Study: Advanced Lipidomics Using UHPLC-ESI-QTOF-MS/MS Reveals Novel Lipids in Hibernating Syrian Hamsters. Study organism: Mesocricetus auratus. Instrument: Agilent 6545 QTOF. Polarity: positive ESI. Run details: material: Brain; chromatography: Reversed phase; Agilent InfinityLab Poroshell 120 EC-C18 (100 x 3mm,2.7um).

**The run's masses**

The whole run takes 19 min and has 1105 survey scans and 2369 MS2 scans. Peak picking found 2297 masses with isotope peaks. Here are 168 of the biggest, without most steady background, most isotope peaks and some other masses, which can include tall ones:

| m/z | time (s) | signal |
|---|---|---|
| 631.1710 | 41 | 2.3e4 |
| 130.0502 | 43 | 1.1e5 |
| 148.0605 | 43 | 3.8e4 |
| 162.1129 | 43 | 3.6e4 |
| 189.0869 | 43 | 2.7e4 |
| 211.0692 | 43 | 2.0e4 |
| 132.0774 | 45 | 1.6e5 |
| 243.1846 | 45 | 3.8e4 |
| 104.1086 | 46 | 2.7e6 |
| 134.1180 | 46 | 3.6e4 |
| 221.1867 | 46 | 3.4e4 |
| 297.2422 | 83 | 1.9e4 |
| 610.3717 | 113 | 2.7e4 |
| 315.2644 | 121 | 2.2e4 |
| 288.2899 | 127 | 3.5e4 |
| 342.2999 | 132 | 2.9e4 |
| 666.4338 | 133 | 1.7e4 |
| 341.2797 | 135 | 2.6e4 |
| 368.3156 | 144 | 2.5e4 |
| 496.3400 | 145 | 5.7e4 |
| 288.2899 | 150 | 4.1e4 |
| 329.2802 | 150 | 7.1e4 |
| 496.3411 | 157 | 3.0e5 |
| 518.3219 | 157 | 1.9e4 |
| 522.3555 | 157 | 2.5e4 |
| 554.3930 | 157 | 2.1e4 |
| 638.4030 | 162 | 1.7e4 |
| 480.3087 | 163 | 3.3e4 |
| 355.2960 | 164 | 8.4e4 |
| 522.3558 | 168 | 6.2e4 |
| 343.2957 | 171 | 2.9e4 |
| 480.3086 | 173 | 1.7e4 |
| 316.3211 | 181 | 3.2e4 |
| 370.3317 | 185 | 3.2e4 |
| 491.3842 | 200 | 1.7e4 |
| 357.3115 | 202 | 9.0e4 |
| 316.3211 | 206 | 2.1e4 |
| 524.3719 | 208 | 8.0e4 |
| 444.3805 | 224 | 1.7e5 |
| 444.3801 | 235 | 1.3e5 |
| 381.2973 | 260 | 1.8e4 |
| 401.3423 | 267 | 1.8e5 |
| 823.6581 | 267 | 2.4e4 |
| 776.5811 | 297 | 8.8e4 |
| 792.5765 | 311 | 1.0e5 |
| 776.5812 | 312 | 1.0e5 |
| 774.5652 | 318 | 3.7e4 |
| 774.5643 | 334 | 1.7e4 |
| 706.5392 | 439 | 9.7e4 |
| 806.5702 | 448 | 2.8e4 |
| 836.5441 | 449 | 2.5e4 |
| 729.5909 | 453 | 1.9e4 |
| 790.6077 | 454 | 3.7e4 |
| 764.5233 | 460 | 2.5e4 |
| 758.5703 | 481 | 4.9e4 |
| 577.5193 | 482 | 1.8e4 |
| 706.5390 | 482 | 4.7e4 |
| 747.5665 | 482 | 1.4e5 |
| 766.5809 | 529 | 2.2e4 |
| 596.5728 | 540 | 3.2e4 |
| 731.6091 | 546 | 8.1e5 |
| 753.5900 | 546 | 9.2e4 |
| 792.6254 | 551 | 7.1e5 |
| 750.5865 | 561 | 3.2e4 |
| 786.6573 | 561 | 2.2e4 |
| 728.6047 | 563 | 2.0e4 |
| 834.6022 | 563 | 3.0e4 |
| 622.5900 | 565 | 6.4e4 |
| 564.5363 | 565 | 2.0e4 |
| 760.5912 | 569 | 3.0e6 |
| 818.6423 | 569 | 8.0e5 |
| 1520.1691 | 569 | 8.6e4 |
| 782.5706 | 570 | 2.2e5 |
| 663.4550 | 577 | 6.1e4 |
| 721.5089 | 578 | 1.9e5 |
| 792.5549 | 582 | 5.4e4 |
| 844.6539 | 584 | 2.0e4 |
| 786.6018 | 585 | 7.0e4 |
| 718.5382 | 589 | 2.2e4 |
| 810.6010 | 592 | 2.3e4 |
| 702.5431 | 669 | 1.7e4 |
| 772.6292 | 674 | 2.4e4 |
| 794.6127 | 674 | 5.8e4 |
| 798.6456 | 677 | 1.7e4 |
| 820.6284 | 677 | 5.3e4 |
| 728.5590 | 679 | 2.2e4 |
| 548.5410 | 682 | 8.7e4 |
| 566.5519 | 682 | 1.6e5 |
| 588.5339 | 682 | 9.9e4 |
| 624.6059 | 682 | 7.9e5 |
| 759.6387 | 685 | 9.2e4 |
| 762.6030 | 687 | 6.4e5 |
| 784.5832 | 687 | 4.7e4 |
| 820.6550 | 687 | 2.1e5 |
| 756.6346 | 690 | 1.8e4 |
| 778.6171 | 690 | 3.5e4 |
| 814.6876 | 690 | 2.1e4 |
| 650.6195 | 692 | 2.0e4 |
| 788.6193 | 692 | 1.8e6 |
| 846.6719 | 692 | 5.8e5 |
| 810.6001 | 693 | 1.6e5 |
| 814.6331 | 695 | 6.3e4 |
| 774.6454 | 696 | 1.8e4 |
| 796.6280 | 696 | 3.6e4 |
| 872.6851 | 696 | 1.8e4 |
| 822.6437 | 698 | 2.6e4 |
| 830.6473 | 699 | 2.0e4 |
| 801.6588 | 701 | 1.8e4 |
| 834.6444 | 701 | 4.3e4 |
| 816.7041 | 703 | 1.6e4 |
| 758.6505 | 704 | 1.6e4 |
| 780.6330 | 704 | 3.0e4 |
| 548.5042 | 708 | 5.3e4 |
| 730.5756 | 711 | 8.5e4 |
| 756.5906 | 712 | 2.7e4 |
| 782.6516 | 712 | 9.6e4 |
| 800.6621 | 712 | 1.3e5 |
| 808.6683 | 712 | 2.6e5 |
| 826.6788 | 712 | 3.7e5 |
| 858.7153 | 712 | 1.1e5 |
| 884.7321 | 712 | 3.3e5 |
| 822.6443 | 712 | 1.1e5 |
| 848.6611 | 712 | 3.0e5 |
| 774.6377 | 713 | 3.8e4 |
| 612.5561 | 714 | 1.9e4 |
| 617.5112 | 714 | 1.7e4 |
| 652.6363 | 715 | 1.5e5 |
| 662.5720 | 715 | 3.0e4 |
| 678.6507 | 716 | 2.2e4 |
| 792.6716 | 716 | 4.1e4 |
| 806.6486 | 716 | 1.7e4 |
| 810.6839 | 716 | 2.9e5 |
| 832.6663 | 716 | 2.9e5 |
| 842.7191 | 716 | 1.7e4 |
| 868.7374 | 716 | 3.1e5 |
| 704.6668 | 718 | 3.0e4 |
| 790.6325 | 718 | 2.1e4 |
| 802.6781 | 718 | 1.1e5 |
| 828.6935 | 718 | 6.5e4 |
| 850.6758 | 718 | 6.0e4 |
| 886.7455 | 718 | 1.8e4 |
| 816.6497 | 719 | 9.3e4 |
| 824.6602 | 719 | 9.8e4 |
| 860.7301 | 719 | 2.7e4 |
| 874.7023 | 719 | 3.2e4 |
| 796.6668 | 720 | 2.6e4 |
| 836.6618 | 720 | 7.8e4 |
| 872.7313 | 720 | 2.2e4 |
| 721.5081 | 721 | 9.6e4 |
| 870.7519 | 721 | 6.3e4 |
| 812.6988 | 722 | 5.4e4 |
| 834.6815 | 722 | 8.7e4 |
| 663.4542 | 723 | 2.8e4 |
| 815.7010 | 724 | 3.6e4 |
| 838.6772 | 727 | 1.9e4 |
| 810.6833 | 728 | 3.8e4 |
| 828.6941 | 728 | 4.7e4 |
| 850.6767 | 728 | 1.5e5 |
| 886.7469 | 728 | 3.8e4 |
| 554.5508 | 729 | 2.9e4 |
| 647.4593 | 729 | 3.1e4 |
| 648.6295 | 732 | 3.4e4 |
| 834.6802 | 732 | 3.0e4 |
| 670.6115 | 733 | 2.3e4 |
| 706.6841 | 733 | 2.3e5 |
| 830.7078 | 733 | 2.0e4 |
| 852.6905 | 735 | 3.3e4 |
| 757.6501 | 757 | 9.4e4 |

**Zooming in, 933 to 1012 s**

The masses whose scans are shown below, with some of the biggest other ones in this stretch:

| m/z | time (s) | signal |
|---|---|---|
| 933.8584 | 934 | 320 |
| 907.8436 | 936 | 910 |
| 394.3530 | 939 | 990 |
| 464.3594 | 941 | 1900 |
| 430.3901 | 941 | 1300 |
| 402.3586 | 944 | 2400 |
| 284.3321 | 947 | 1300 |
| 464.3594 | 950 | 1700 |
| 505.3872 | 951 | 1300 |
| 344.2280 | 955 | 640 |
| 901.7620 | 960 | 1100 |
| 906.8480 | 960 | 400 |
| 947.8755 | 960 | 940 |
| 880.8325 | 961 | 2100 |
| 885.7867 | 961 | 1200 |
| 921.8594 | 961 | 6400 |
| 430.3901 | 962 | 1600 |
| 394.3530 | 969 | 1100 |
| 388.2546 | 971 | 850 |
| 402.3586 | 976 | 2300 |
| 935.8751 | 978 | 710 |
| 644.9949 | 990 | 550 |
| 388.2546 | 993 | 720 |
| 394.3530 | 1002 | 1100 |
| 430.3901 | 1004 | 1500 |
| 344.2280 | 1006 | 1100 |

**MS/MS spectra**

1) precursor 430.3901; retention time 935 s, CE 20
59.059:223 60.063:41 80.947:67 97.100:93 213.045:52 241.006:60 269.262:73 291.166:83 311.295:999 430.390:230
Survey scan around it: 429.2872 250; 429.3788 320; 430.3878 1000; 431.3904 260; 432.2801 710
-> Tentative formulas, best first: C25H52NO4+, score 0.24. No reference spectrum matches.

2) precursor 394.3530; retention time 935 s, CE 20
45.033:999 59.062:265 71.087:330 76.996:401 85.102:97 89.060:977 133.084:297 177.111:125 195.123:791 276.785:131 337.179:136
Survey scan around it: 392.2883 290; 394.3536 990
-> Ion formula probably C21H48NO5+. The call may need more than this one scan.
Assigned peaks:
45.033 C2H5O+
85.102 C6H13+
195.123 C8H19O5+ loss of C13H29N

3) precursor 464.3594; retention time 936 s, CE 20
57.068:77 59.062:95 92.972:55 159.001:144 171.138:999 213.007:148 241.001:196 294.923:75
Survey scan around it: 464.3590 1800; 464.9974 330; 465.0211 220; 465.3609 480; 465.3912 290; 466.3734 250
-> Tentatively Tetraethylene glycol di(2-ethylhexanoate), CCCCC(CC)C(=O)OCCOCCOCCOCCOC(=O)C(CC)CCCC (C24H46O7, [M+NH4]+).
Assigned peaks:
171.138 C10H19O2+
Possible structures for C24H46O7 [M+NH4]+ (probability):
0.65 Tetraethylene glycol di(2-ethylhexanoate), CCCCC(CC)C(=O)OCCOCCOCCOCCOC(=O)C(CC)CCCC
0.04 2-[2-[2-(2-octanoyloxyethoxy)ethoxy]ethoxy]ethyl octanoate, CCCCCCCC(=O)OCCOCCOCCOCCOC(=O)CCCCCCC
0.03 CCCCCCCC(=O)OCCOCCOCCOCCOC(=O)C(CC)CCCC
0.28 not listed

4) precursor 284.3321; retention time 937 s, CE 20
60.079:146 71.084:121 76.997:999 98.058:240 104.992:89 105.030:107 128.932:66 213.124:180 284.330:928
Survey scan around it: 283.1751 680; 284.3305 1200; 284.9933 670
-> Ion formula probably C19H42N+. Much of the strong signal is not assigned to this ion.

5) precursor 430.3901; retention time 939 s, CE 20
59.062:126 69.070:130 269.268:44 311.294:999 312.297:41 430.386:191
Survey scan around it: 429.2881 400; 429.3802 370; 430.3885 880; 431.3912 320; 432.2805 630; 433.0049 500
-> Tentative formulas, best first: C25H52NO4+, score 0.70. If C25H52NO4+: peaks explained: 311.294 C20H39O2+, 69.070 C5H9+. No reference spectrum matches.

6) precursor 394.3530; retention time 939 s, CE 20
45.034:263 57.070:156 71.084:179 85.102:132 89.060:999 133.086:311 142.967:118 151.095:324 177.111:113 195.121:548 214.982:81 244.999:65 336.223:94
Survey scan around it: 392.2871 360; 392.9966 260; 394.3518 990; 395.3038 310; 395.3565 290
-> Ion formula probably C21H48NO5+. The call may need more than this one scan.
Assigned peaks:
45.034 C2H5O+
57.070 C4H9+
Possible structures for C21H44O5 [M+NH4]+ (probability):
0.10 2-[2-[2-(2-tridecoxyethoxy)ethoxy]ethoxy]ethanol, CCCCCCCCCCCCCOCCOCCOCCOCCO
0.90 not listed

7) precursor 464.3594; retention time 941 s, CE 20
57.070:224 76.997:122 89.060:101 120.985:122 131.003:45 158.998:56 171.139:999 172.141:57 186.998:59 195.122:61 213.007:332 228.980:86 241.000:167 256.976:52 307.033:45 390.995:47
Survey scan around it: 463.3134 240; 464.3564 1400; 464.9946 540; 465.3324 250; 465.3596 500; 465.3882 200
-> Tentatively Tetraethylene glycol di(2-ethylhexanoate), CCCCC(CC)C(=O)OCCOCCOCCOCCOC(=O)C(CC)CCCC (C24H46O7, [M+NH4]+). A better scan would help confirm this.
Assigned peaks:
57.070 C4H9+
171.139 C10H19O2+
195.122 C8H19O5+
Possible structures for C24H46O7 [M+NH4]+ (probability):
0.62 Tetraethylene glycol di(2-ethylhexanoate), CCCCC(CC)C(=O)OCCOCCOCCOCCOC(=O)C(CC)CCCC
0.03 2-[2-[2-(2-octanoyloxyethoxy)ethoxy]ethoxy]ethyl octanoate, CCCCCCCC(=O)OCCOCCOCCOCCOC(=O)CCCCCCC
0.03 CCCCCCCC(=O)OCCOCCOCCOCCOC(=O)C(CC)CCCC
0.32 not listed

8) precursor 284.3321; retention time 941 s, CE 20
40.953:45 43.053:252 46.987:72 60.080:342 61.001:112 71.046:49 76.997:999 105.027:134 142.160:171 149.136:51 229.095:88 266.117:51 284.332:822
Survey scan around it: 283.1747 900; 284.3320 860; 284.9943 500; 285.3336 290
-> Ion formula probably C19H42N+. A better scan would help confirm this.

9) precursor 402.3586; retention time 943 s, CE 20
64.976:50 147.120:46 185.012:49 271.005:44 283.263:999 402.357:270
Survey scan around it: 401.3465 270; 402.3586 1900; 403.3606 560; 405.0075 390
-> Tentative formulas, best first: C23H48NO4+, score 0.66. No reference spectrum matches.

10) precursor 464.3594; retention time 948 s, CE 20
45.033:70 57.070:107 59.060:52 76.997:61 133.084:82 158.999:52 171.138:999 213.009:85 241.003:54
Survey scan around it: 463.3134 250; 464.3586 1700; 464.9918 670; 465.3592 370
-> Tentatively Tetraethylene glycol di(2-ethylhexanoate), CCCCC(CC)C(=O)OCCOCCOCCOCCOC(=O)C(CC)CCCC (C24H46O7, [M+NH4]+).
Assigned peaks:
45.033 C2H5O+
57.070 C4H9+
171.138 C10H19O2+
Possible structures for C24H46O7 [M+NH4]+ (probability):
0.65 Tetraethylene glycol di(2-ethylhexanoate), CCCCC(CC)C(=O)OCCOCCOCCOCCOC(=O)C(CC)CCCC
0.04 2-[2-[2-(2-octanoyloxyethoxy)ethoxy]ethoxy]ethyl octanoate, CCCCCCCC(=O)OCCOCCOCCOCCOC(=O)CCCCCCC
0.03 CCCCCCCC(=O)OCCOCCOCCOCCOC(=O)C(CC)CCCC
0.28 not listed

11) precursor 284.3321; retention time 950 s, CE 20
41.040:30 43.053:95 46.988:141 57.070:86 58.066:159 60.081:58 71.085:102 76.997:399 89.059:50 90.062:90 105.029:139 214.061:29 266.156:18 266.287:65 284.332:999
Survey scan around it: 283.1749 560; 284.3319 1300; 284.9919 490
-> Ion formula probably C19H42N+. A better scan would help confirm this.

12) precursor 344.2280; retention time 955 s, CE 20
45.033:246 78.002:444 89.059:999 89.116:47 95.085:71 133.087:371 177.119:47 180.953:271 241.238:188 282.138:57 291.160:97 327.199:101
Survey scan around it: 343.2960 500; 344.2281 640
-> Tentatively heptaethylene glycol, OCCOCCOCCOCCOCCOCCOCCO (C14H30O8, [M+NH4]+).

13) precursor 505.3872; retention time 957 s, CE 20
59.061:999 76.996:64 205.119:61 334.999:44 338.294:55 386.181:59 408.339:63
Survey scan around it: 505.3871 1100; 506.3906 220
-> Ion formula probably C26H53N2O7+. This ion alone may not settle the call.
Assigned peaks:
59.061 C2H7N2+
205.119 C8H17N2O4+

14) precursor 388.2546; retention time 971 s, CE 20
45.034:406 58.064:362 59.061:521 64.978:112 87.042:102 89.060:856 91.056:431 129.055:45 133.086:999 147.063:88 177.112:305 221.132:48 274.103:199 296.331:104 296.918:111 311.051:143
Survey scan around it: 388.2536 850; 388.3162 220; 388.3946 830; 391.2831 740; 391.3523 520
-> Ion formula probably C16H38NO9+. The call may need more than this one scan. The spectrum may be mixed.
Assigned peaks:
45.034 C2H5O+
89.060 C4H9O2+
129.055 C6H9O3+
133.086 C6H13O3+
177.112 C8H17O4+

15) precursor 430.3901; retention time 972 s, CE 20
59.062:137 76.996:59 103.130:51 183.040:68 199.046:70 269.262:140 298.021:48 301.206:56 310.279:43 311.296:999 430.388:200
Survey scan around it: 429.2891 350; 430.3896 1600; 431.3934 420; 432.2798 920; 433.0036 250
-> Ion formula probably C25H52NO4+. A better scan would help confirm this.

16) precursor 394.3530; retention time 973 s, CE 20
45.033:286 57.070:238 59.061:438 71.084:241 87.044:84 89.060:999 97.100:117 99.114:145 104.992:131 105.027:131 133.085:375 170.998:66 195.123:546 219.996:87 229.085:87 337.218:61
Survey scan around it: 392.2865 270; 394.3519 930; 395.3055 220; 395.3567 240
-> By mass alone: 89.060 C4H9O2+, 87.044 C4H7O2+, 59.061 C2H7N2+, 57.070 C4H9+, 45.033 C2H5O+. Possible markers: 89.060 (polyethylene glycol unit). No formula scored well. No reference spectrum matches.

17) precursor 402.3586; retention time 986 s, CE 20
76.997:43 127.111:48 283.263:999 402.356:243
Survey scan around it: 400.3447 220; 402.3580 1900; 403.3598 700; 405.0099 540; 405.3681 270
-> Tentative formulas, best first: C23H48NO4+, score 0.73. If C23H48NO4+: fragment formulas: 283.263 C18H35O2+, 127.111 C8H15O+. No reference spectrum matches.

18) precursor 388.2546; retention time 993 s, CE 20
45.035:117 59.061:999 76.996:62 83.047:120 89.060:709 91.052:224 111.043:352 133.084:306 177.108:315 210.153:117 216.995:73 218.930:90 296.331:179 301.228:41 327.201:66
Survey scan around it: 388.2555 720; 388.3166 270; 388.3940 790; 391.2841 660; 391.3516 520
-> Ion formula probably C16H38NO9+. The call may need more than this one scan. The spectrum may be mixed.

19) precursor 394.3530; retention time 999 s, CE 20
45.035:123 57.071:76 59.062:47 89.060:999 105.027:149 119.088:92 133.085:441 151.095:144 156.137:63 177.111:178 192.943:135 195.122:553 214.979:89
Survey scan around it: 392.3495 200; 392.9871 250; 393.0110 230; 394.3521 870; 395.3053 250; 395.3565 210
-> Ion formula probably C21H48NO5+. The call may need more than this one scan.
Assigned peaks:
57.071 C4H9+
195.122 C8H19O5+ loss of C13H29N

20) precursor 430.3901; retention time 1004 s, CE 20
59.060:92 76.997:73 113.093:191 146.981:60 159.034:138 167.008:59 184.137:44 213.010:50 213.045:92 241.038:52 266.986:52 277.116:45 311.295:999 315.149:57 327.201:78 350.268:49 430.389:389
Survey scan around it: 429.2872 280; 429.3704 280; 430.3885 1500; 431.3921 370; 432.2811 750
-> Tentative formulas, best first: C25H52NO4+, score 0.13. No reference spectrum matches.

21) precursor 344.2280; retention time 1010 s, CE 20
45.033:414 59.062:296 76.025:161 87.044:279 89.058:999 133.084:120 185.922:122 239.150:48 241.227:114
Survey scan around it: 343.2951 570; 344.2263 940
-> By mass alone: 87.044 C4H7O2+, 45.033 C2H5O+. No formula scored well. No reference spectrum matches.

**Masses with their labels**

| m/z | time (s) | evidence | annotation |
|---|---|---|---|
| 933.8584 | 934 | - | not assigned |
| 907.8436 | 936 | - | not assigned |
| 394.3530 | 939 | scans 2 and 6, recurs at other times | tentatively C21H48NO5+ (perhaps background, or a peak's tail) |
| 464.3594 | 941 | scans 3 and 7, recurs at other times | tentatively Tetraethylene glycol di(2-ethylhexanoate), C24H46O7 [M+NH4]+, usually a lab contaminant (perhaps background, or a peak's tail) |
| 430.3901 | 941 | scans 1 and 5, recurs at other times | not assigned (perhaps background, or a peak's tail) |
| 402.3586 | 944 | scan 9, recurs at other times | not assigned (perhaps background, or a peak's tail) |
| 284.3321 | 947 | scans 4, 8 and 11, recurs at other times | tentatively C19H42N+ (the spectrum may be mixed) (perhaps background, or a peak's tail) |
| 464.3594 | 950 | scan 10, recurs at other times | tentatively Tetraethylene glycol di(2-ethylhexanoate), C24H46O7 [M+NH4]+, usually a lab contaminant (perhaps background, or a peak's tail) |
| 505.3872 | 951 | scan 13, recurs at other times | tentatively C26H53N2O7+ (perhaps background, or a peak's tail) |
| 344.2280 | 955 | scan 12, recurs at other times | tentatively heptaethylene glycol, C14H30O8 [M+NH4]+, usually a lab contaminant (perhaps background, or a peak's tail) |
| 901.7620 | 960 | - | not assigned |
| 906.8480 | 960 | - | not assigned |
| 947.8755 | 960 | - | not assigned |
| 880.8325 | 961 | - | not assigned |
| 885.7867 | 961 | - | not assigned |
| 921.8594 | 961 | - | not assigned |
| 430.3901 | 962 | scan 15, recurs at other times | tentatively C25H52NO4+ (perhaps background, or a peak's tail) |
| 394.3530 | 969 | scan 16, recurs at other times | not assigned (perhaps background, or a peak's tail) |
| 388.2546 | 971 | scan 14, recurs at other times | tentatively C16H38NO9+ (the spectrum may be mixed) (perhaps background, or a peak's tail) |
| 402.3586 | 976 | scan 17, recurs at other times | not assigned (perhaps background, or a peak's tail) |
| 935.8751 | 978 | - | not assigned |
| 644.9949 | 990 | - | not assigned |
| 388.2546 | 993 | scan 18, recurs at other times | tentatively C16H38NO9+ (the spectrum may be mixed) (perhaps background, or a peak's tail) |
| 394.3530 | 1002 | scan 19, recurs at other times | tentatively C21H48NO5+ (perhaps background, or a peak's tail) |
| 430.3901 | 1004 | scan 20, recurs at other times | not assigned (perhaps background, or a peak's tail) |
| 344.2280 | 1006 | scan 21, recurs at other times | not assigned (perhaps background, or a peak's tail) |